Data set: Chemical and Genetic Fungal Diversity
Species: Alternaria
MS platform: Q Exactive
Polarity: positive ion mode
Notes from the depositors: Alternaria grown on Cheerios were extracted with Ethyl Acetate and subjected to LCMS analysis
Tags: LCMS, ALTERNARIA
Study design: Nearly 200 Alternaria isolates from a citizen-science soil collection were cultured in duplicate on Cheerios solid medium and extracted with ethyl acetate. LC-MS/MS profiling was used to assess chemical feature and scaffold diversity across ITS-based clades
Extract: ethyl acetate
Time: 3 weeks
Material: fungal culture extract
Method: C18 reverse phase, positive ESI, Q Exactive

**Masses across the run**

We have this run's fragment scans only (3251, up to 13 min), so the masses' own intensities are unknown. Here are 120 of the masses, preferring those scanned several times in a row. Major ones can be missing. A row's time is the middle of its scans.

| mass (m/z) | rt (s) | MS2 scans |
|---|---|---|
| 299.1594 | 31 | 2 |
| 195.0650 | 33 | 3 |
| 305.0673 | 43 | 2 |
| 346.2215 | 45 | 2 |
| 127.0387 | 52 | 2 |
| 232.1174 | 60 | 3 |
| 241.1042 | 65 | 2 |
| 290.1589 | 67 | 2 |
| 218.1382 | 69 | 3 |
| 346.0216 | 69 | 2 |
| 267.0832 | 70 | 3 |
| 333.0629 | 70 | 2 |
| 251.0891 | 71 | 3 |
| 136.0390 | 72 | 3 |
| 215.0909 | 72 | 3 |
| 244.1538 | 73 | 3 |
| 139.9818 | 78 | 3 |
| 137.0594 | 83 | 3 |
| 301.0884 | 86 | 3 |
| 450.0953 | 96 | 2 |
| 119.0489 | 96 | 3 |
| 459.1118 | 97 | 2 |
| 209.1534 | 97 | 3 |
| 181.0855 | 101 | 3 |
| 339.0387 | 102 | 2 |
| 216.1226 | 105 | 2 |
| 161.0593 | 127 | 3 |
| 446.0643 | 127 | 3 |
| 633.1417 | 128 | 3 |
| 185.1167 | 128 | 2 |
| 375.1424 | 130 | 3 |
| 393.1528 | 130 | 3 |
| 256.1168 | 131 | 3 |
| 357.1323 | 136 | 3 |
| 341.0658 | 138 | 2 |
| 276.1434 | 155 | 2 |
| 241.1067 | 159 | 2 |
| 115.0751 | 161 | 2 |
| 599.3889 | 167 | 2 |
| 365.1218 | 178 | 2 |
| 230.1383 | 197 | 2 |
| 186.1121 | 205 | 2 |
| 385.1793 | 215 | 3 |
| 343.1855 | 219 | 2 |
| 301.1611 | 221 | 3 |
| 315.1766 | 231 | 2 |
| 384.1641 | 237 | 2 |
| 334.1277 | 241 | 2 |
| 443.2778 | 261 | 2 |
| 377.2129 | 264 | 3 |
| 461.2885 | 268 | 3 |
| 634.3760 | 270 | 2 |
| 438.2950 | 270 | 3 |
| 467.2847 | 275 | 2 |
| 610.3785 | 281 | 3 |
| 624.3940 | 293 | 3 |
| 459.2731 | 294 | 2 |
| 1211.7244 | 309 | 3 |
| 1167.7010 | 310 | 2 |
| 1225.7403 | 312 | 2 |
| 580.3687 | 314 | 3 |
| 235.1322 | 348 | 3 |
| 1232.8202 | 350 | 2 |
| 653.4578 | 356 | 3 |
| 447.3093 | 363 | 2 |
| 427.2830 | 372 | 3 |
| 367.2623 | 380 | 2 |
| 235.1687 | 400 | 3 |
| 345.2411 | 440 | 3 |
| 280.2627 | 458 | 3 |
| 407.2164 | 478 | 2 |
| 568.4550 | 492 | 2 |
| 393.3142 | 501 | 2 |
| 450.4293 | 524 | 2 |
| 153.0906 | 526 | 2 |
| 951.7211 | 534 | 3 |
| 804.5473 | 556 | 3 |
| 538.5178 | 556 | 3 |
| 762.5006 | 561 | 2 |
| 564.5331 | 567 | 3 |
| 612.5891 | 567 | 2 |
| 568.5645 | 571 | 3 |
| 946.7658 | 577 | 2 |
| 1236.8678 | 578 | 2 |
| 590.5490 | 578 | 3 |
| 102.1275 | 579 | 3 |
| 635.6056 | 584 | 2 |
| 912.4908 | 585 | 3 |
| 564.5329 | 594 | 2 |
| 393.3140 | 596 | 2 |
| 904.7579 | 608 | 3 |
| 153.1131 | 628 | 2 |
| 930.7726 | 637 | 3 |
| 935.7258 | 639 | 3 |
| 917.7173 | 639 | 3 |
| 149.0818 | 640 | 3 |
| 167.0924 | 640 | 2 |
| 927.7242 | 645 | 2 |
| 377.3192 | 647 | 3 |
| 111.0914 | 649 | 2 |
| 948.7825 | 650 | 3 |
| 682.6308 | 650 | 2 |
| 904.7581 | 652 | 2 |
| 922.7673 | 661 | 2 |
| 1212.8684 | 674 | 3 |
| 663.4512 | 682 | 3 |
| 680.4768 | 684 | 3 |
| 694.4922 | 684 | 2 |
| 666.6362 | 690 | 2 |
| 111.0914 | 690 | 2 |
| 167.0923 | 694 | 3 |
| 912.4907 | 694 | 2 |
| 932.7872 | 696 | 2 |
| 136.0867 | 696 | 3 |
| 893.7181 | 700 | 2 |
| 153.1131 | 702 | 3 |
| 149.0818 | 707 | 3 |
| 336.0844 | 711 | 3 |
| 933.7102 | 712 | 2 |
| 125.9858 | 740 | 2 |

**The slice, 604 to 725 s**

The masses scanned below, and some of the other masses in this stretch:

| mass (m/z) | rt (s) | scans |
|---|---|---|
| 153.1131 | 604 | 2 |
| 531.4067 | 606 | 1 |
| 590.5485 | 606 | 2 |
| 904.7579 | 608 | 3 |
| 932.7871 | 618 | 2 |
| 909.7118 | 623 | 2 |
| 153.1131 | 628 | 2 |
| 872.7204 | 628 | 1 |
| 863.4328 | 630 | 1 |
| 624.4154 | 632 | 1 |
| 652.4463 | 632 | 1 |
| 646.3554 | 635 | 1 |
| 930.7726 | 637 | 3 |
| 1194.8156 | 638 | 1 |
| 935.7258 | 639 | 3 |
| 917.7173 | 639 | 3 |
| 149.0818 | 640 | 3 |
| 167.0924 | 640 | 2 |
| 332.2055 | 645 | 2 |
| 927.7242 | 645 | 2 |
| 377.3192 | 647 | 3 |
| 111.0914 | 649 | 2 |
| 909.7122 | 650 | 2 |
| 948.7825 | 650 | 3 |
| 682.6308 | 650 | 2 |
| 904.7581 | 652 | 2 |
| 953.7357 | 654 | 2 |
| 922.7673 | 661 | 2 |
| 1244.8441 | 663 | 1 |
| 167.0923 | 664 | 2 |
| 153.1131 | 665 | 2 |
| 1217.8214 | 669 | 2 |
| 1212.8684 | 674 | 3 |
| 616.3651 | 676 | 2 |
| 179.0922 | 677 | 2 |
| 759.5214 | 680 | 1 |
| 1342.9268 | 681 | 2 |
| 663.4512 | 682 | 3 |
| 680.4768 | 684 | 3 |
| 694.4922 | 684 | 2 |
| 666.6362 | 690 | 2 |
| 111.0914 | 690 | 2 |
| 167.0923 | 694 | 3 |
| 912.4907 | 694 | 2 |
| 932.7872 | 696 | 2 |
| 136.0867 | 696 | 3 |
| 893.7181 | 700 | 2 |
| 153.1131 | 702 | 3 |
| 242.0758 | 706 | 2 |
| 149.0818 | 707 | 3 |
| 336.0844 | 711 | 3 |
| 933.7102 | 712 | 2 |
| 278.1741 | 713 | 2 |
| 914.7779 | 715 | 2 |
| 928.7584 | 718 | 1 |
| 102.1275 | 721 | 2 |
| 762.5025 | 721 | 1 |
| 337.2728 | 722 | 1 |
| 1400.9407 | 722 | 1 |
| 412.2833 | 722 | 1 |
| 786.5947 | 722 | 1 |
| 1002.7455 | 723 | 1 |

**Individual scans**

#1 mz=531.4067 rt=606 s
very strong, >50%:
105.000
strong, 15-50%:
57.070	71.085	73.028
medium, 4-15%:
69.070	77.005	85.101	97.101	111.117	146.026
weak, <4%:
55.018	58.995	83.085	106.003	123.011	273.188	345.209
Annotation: The ion is C30H59O5S+. Confidence 1.00. Class: Carboxylic acids and derivatives.
Peak assignments:
- 57.070: C4H9+
- 69.070: C5H9+
- 71.085: C5H11+
- 73.028: C3H5O2+
- 77.005: C2H5OS+
- 85.101: C6H13+
- 97.101: C7H13+
- 105.000: C3H5O2S+
- 111.117: C8H15+

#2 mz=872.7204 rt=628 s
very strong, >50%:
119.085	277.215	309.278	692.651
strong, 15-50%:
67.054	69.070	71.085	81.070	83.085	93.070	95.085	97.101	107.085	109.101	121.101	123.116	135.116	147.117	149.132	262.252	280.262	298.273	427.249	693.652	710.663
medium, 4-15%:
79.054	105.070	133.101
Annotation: Small ions: 149.132 C11H17+, 147.117 C11H15+, 135.116 C10H15+, 133.101 C10H13+, 123.116 C9H15+, 121.101 C9H13+, 119.085 C9H11+, 109.101 C8H13+, 107.085 C8H11+, 105.070 C8H9+, 97.101 C7H13+, 95.085 C7H11+, 93.070 C7H9+, 83.085 C6H11+, 81.070 C6H9+, 79.054 C6H7+, 71.085 C5H11+, 69.070 C5H9+, 67.054 C5H7+.

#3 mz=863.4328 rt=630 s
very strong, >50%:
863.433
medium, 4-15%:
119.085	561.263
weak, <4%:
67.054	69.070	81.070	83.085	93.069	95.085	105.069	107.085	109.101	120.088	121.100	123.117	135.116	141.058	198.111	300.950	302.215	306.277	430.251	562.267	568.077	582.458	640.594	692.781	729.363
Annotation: Small ions: 135.116 C10H15+, 123.117 C9H15+, 119.085 C9H11+, 109.101 C8H13+, 107.085 C8H11+, 105.069 C8H9+, 95.085 C7H11+, 93.069 C7H9+, 83.085 C6H11+, 81.070 C6H9+, 69.070 C5H9+, 67.054 C5H7+.

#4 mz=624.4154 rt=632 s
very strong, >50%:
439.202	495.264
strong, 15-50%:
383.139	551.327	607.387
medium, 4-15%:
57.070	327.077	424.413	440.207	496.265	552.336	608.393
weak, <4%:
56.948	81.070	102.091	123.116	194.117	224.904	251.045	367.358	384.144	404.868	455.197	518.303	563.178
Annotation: Tentative composition C38H59NO4P+. Confidence 0.64.
Peak assignments:
- 57.070: C4H9+
- 327.077: C18H16O4P+
- 383.139: C22H24O4P+
- 439.202: C26H32O4P+
- 495.264: C30H40O4P+
- 551.327: C34H48O4P+
- 607.387: C38H56O4P+
Chance of each structure for C38H55O4P [M+NH4]+:
- 0.17 CC(C)(C)c1ccc(OP(=O)(Oc2ccc(C(C)(C)C)cc2C(C)(C)C)Oc2ccc(C(C)(C)C)cc2C(C)(C)C)cc1 (in silico)
- 0.83 something else

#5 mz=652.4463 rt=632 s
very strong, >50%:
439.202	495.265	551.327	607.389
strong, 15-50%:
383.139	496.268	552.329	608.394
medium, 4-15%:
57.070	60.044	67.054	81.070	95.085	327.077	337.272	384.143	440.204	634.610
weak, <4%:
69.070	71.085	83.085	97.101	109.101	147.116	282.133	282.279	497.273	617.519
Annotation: Losses from the precursor: C2H7N to 607.389. Small ions: 81.070 C6H9+, 67.054 C5H7+, 57.070 C4H9+.

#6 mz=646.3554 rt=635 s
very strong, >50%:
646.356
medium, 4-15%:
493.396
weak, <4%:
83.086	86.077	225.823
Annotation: Likely formula C31H53N5O7 ([M+K]+, ion C31H53KN5O7+). Confidence 0.90. Class: Peptidomimetics. This ion alone may not settle the call.
Peak assignments:
- 83.086: C6H11+
- 493.396: C27H51N5O3+•
- 646.356: C31H53KN5O7+ (precursor)

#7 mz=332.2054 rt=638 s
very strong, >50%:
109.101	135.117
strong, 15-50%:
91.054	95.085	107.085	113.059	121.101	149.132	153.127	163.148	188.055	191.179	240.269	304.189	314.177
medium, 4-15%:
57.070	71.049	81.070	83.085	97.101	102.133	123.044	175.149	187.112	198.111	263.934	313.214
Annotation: Tentative composition C16H30NO6+. Confidence 0.60.
Peak assignments:
- 57.070: C4H9+
- 71.049: C4H7O+
- 81.070: C6H9+
- 83.085: C6H11+
- 91.054: C7H7+
- 95.085: C7H11+
- 97.101: C7H13+
- 107.085: C8H11+
- 109.101: C8H13+
- 113.059: C6H9O2+
- 121.101: C9H13+
- 123.044: C7H7O2+
- 135.117: C10H15+
- 149.132: C11H17+
- 153.127: C10H17O+
- 163.148: C12H19+
- 187.112: C13H15O+
- 188.055: C7H10NO5+
- 191.179: C14H23+
- 198.111: C10H16NO3+

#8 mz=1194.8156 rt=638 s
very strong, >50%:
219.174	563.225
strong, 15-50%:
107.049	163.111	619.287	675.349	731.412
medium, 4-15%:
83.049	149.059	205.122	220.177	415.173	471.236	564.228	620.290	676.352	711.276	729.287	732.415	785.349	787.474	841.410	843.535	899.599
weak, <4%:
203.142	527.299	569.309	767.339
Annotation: [M+NH4]+ of C73H108O12, probably Antioxidant 1010, CC(C)(C)c1cc(CCC(=O)OCC(COC(=O)CCc2cc(C(C)(C)C)c(O)c(C(C)(C)C)c2)(COC(=O)CCc2cc(C(C)(C)C)c(O)c(C(C)(C)C)c2)COC(=O)CCc2cc(C(C)(C)C)c(O)c(C(C)(C)C)c2)cc(C(C)(C)C)c1O. Confidence 0.85.
Peak assignments:
- 83.049: C5H7O+
- 107.049: C7H7O+ hydroxybenzyl
- 149.059: C9H9O2+
- 163.111: C11H15O+
- 205.122: C13H17O2+
- 219.174: C15H23O+ (*Cc1cc(C(C)(C)C)c(O)c(C(C)(C)C)c1)
- 415.173: C23H27O7+
- 471.236: C27H35O7+
- 675.349: C40H51O9+
- 729.287: C41H45O12+
- 731.412: C44H59O9+
- 785.349: C45H53O12+
- 787.474: C48H67O9+
- 899.599: C56H83O9+
Chance of each structure for C73H108O12 [M+NH4]+:
- 0.85 Antioxidant 1010, CC(C)(C)c1cc(CCC(=O)OCC(COC(=O)CCc2cc(C(C)(C)C)c(O)c(C(C)(C)C)c2)(COC(=O)CCc2cc(C(C)(C)C)c(O)c(C(C)(C)C)c2)COC(=O)CCc2cc(C(C)(C)C)c(O)c(C(C)(C)C)c2)cc(C(C)(C)C)c1O
- 0.15 something else

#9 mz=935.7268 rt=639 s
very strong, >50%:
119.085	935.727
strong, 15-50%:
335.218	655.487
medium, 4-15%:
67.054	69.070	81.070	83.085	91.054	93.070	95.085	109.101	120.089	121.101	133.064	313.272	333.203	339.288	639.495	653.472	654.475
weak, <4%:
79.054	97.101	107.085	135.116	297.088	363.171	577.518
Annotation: Likely formula C57H100O8 ([M+Na]+, ion C57H100NaO8+). This scan alone may not settle the call. Confidence 0.88.
Peak assignments:
- 67.054: C5H7+
- 69.070: C5H9+
- 79.054: C6H7+
- 81.070: C6H9+
- 83.085: C6H11+
- 91.054: C7H7+
- 93.070: C7H9+
- 95.085: C7H11+
- 97.101: C7H13+
- 107.085: C8H11+
- 109.101: C8H13+
- 119.085: C9H11+
- 121.101: C9H13+
- 133.064: C9H9O+
- 135.116: C10H15+
- 313.272: C19H37O3+
- 333.203: C18H30NaO4+
- 335.218: C18H32NaO4+
- 339.288: C21H39O3+
- 577.518: C37H69O4+
- 653.472: C39H66NaO6+
- 655.487: C39H68NaO6+
- 935.727: C57H100NaO8+ (precursor)

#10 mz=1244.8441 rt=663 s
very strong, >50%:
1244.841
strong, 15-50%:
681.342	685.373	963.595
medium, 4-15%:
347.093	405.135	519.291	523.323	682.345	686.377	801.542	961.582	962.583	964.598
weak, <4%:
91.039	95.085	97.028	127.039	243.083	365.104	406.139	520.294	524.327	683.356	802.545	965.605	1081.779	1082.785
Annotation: Small ions: 127.039 C6H7O3+, 97.028 C5H5O2+, 91.039 C3H7O3+.

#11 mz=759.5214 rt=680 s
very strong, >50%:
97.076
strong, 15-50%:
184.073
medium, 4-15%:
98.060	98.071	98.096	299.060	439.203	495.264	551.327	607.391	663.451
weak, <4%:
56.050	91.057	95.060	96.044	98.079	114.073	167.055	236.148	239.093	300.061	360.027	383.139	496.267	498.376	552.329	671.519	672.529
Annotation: Small ions: 98.096 C6H12N+, 98.071 C4H8N3+, 97.076 C5H9N2+.

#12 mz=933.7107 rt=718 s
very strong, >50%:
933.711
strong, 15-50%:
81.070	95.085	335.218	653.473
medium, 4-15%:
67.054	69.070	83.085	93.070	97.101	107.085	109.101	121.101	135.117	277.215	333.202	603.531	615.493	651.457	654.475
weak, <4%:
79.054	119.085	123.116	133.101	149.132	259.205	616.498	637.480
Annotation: Tentative composition C57H98NaO8+.
Peak assignments:
- 67.054: C5H7+
- 69.070: C5H9+
- 79.054: C6H7+
- 81.070: C6H9+
- 83.085: C6H11+
- 93.070: C7H9+
- 95.085: C7H11+
- 97.101: C7H13+
- 107.085: C8H11+
- 109.101: C8H13+
- 119.085: C9H11+
- 121.101: C9H13+
- 123.116: C9H15+
- 133.101: C10H13+
- 135.117: C10H15+
- 149.132: C11H17+
- 259.205: C18H27O+
- 277.215: C18H29O2+
- 333.202: C18H30NaO4+
- 335.218: C18H32NaO4+
- 603.531: C37H72NaO4+
- 615.493: C37H68NaO5+
- 651.457: C39H64NaO6+
- 653.473: C39H66NaO6+
- 933.711: C57H98NaO8+ (precursor)

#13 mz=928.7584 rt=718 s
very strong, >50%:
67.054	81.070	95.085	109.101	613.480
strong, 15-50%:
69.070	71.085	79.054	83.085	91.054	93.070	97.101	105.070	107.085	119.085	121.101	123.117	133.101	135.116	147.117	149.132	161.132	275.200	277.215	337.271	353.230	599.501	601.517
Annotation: Tentative composition C57H102NO8+.
Peak assignments:
- 67.054: C5H7+
- 69.070: C5H9+
- 71.085: C5H11+
- 79.054: C6H7+
- 81.070: C6H9+
- 83.085: C6H11+
- 91.054: C7H7+
- 93.070: C7H9+
- 95.085: C7H11+
- 97.101: C7H13+
- 105.070: C8H9+
- 107.085: C8H11+
- 109.101: C8H13+
- 119.085: C9H11+
- 121.101: C9H13+
- 123.117: C9H15+
- 133.101: C10H13+
- 135.116: C10H15+
- 147.117: C11H15+
- 149.132: C11H17+
- 161.132: C12H17+
- 275.200: C18H27O2+
- 277.215: C18H29O2+
- 599.501: C39H67O4+
- 601.517: C39H69O4+
- 613.480: C39H65O5+

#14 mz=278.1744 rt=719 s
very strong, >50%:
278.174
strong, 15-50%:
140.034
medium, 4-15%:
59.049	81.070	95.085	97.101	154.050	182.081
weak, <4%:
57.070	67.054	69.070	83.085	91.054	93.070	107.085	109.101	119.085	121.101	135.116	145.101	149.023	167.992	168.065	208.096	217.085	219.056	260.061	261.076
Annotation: Likely formula C16H23NO3 ([M+H]+, ion C16H24NO3+). Confidence 0.88.
Peak assignments:
- 57.070: C4H9+
- 59.049: C3H7O+
- 67.054: C5H7+
- 69.070: C5H9+
- 81.070: C6H9+
- 93.070: C7H9+
- 95.085: C7H11+
- 97.101: C7H13+
- 107.085: C8H11+
- 109.101: C8H13+
- 121.101: C9H13+
- 135.116: C10H15+
- 140.034: C6H6NO3+
- 149.023: C8H5O3+
- 154.050: C7H8NO3+
- 168.065: C8H10NO3+
- 182.081: C9H12NO3+
- 208.096: C11H14NO3+
- 278.174: C16H24NO3+ (precursor)
Chance of each structure for C16H23NO3 [M+H]+:
- 0.33 Cordypyridone B, C=CC1(C)CC(C)CC(C)C1c1c(O)ccn(O)c1=O
- 0.16 CC1CC(C)C2c3c(ccn(O)c3=O)OC(C)C2(C)C1
- 0.12 C=CCC1CC(C)CC(C)C1c1c(O)ccn(O)c1=O
- 0.10 Hypocrellutin A, CC1CC(C)C2c3c(ccn(O)c3=O)OC(C)(C1)C2C
- 0.29 something else

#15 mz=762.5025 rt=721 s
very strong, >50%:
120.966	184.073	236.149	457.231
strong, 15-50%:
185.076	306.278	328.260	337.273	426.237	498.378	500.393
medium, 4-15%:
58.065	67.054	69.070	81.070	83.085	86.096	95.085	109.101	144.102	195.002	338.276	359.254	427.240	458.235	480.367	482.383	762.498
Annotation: Tentative composition C41H74NNaO8P+. Confidence 0.71.
Peak assignments:
- 58.065: C3H8N+
- 67.054: C5H7+
- 69.070: C5H9+
- 81.070: C6H9+
- 83.085: C6H11+
- 86.096: C5H12N+
- 95.085: C7H11+
- 109.101: C8H13+
- 144.102: C7H14NO2+
- 195.002: C3H9NaO6P+
- 236.149: C10H22NO5+
- 306.278: C20H36NO+
- 328.260: C20H35NNaO+
- 337.273: C21H37O3+
- 359.254: C21H36NaO3+
- 426.237: C20H38NNaO5P+
- 457.231: C21H39NaO7P+
- 480.367: C28H50NO5+
- 482.383: C28H52NO5+
- 762.498: C41H74NNaO8P+ (precursor)

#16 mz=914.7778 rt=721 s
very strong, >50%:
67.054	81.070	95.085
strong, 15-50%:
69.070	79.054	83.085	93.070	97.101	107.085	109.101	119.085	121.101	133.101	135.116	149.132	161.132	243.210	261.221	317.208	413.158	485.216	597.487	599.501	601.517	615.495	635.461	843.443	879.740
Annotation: Likely formula C57H100O7 ([M+NH4]+, ion C57H104NO7+). Confidence 0.94.
Peak assignments:
- 67.054: C5H7+
- 69.070: C5H9+
- 79.054: C6H7+
- 81.070: C6H9+
- 83.085: C6H11+
- 93.070: C7H9+
- 95.085: C7H11+
- 97.101: C7H13+
- 107.085: C8H11+
- 109.101: C8H13+
- 119.085: C9H11+
- 121.101: C9H13+
- 133.101: C10H13+
- 135.116: C10H15+
- 149.132: C11H17+
- 161.132: C12H17+
- 243.210: C18H27+
- 261.221: C18H29O+
- 597.487: C39H65O4+
- 599.501: C39H67O4+
- 601.517: C39H69O4+
- 615.495: C39H67O5+
- 879.740: C57H99O6+

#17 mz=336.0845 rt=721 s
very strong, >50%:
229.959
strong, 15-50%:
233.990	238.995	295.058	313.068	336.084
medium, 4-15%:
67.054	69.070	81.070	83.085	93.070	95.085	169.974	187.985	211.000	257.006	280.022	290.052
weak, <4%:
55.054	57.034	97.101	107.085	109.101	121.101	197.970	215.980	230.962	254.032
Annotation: Small ions: 95.085 C7H11+, 81.070 C6H9+, 69.070 C5H9+, 67.054 C5H7+.

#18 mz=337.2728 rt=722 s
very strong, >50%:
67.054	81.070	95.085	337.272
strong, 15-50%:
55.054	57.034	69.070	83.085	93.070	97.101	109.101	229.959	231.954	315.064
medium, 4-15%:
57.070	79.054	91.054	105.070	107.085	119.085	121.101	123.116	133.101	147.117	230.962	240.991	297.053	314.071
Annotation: A weak lead: MG 18:2, C21H38O4, [M+H-H2O]+. Confidence 0.68.
Peak assignments:
- 55.054: C4H7+
- 57.034: C3H5O+
- 57.070: C4H9+
- 67.054: C5H7+
- 69.070: C5H9+
- 79.054: C6H7+
- 81.070: C6H9+
- 83.085: C6H11+
- 91.054: C7H7+
- 93.070: C7H9+
- 95.085: C7H11+
- 97.101: C7H13+
- 105.070: C8H9+
- 107.085: C8H11+
- 109.101: C8H13+
- 119.085: C9H11+
- 121.101: C9H13+
- 123.116: C9H15+
- 133.101: C10H13+
- 147.117: C11H15+
- 337.272: C21H37O3+ (precursor)

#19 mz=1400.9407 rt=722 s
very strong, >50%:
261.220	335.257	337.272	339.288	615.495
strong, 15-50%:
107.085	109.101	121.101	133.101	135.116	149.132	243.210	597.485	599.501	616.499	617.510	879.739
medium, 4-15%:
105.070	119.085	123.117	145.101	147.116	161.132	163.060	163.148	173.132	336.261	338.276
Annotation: Small ions: 173.132 C13H17+, 163.148 C12H19+, 163.060 C6H11O5+, 161.132 C12H17+, 149.132 C11H17+, 147.116 C11H15+, 145.101 C11H13+, 135.116 C10H15+, 133.101 C10H13+, 123.117 C9H15+, 121.101 C9H13+, 119.085 C9H11+, 109.101 C8H13+, 107.085 C8H11+, 105.070 C8H9+.

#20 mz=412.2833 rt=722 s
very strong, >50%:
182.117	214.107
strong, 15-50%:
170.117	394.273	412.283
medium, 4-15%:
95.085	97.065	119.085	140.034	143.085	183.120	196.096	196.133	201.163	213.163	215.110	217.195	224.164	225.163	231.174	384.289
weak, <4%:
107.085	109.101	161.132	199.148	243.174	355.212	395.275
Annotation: The ion is C26H38NO3+. Confidence 0.99. Class: Prenol lipids.
Peak assignments:
- 95.085: C7H11+
- 97.065: C6H9O+
- 119.085: C9H11+
- 140.034: C6H6NO3+
- 143.085: C11H11+
- 170.117: C9H16NO2+
- 182.117: C10H16NO2+
- 196.096: C10H14NO3+
- 196.133: C11H18NO2+
- 201.163: C15H21+
- 213.163: C16H21+
- 217.195: C16H25+
- 224.164: C13H22NO2+
- 225.163: C17H21+
- 231.174: C16H23O+
- 384.289: C25H38NO2+
- 394.273: C26H36NO2+
- 412.283: C26H38NO3+ (precursor)

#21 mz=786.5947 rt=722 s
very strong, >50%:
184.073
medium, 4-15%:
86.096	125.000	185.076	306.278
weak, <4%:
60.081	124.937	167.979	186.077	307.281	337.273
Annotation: The ion is C44H85NO8P+. Confidence 1.00. Class: Glycerophospholipids.
Peak assignments:
- 86.096: C5H12N+
- 125.000: C2H6O4P+
- 184.073: C5H15NO4P+
- 306.278: C20H36NO+

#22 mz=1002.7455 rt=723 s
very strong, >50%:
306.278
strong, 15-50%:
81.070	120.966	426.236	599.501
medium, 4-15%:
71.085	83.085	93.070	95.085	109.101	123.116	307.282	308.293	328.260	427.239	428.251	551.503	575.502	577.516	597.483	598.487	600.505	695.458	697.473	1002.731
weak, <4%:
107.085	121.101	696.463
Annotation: Tentative composition C59H105NO9P+. This ion alone may not settle the call. Confidence 0.69.
Peak assignments:
- 71.085: C5H11+
- 81.070: C6H9+
- 83.085: C6H11+
- 93.070: C7H9+
- 95.085: C7H11+
- 109.101: C8H13+
- 123.116: C9H15+
- 306.278: C20H36NO+
- 308.293: C20H38NO+
- 575.502: C37H67O4+
- 577.516: C37H69O4+
- 597.483: C32H70O7P+
- 599.501: C39H67O4+

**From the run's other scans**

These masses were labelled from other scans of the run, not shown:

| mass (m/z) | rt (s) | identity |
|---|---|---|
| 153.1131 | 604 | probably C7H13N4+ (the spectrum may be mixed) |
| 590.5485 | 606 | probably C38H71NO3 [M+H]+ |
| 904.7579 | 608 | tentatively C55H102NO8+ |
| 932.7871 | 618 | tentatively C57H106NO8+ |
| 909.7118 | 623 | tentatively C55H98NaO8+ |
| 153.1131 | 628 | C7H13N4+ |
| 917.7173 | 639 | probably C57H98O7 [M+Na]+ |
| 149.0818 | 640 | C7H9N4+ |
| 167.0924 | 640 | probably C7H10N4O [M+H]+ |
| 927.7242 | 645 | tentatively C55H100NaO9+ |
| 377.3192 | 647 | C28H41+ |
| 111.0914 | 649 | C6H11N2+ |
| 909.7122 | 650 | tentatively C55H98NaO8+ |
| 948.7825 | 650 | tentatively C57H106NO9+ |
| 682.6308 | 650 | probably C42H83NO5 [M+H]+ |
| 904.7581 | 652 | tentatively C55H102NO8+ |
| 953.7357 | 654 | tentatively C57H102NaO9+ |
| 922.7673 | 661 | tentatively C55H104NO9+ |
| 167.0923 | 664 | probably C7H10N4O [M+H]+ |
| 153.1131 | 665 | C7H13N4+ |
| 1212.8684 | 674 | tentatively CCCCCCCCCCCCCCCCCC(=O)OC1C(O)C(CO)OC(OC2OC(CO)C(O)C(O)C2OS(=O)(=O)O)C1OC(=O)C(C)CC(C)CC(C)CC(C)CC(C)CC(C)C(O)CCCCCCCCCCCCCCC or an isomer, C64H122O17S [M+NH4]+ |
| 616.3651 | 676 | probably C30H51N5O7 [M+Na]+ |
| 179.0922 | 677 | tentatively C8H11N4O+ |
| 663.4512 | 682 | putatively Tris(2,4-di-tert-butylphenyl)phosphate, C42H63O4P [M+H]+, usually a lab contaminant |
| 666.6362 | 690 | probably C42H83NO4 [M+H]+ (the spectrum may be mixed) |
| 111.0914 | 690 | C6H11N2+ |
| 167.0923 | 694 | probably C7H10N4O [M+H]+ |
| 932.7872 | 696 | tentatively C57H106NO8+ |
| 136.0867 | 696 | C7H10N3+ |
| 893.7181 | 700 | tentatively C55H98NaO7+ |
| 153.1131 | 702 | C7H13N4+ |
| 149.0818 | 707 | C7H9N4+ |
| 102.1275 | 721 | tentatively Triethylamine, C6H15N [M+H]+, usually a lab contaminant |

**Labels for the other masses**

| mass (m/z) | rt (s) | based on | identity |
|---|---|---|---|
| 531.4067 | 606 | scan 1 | C30H59O5S+ |
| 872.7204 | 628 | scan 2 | unknown |
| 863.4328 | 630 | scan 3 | unknown |
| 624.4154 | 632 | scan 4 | tentatively C38H59NO4P+ |
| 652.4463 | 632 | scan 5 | unknown |
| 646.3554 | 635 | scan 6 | probably C31H53N5O7 [M+K]+ |
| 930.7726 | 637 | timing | probably [M+NH4]+ of the molecule that gives 935.7258 (C57H100O8) |
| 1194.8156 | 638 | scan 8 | likely Antioxidant 1010, C73H108O12 [M+NH4]+, usually a lab contaminant |
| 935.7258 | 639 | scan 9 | probably C57H100O8 [M+Na]+ |
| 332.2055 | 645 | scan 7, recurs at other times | tentatively C16H30NO6+ (perhaps background, or a peak's tail) |
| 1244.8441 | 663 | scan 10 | unknown |
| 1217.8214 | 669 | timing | probably [M+Na]+ of the molecule that gives 1212.8684 (C64H122O17S) |
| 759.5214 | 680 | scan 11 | unknown |
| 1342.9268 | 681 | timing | probably [2M+NH4]+ of the molecule that gives 663.4512 (putatively Tris(2,4-di-tert-butylphenyl)phosphate), usually a lab contaminant |
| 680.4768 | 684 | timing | probably [M+NH4]+ of the molecule that gives 663.4512 (putatively Tris(2,4-di-tert-butylphenyl)phosphate), usually a lab contaminant |
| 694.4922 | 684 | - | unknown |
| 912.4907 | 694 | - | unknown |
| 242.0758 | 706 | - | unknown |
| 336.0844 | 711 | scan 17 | unknown |
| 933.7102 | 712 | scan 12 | tentatively C57H98NaO8+ |
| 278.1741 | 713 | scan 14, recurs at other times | probably C16H23NO3 [M+H]+ (perhaps background, or a peak's tail) |
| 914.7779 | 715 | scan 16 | probably C57H100O7 [M+NH4]+ |
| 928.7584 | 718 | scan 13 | tentatively C57H102NO8+ |
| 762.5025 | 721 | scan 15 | tentatively C41H74NNaO8P+ |
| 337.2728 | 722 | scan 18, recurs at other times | tentatively MG 18:2, C21H38O4 [M+H-H2O]+ (perhaps background, or a peak's tail) |
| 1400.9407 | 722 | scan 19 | unknown |
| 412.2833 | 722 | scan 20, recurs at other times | C26H38NO3+ (perhaps background, or a peak's tail) |
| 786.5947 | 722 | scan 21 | C44H85NO8P+ |
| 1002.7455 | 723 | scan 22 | tentatively C59H105NO9P+ |

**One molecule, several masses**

- At 639 s, 2 masses probably come from one molecule, C57H100O8: 935.7258 [M+Na]+ and 930.7726 [M+NH4]+.
- At 674 s, 2 masses probably come from one molecule, tentatively CCCCCCCCCCCCCCCCCC(=O)OC1C(O)C(CO)OC(OC2OC(CO)C(O)C(O)C2OS(=O)(=O)O)C1OC(=O)C(C)CC(C)CC(C)CC(C)CC(C)CC(C)C(O)CCCCCCCCCCCCCCC or an isomer (C64H122O17S): 1212.8684 [M+NH4]+ and 1217.8214 [M+Na]+.
- At 682 s, 3 masses probably come from one molecule, putatively Tris(2,4-di-tert-butylphenyl)phosphate (C42H63O4P), usually a lab contaminant: 663.4512 [M+H]+, 680.4768 [M+NH4]+ and 1342.9268 [2M+NH4]+.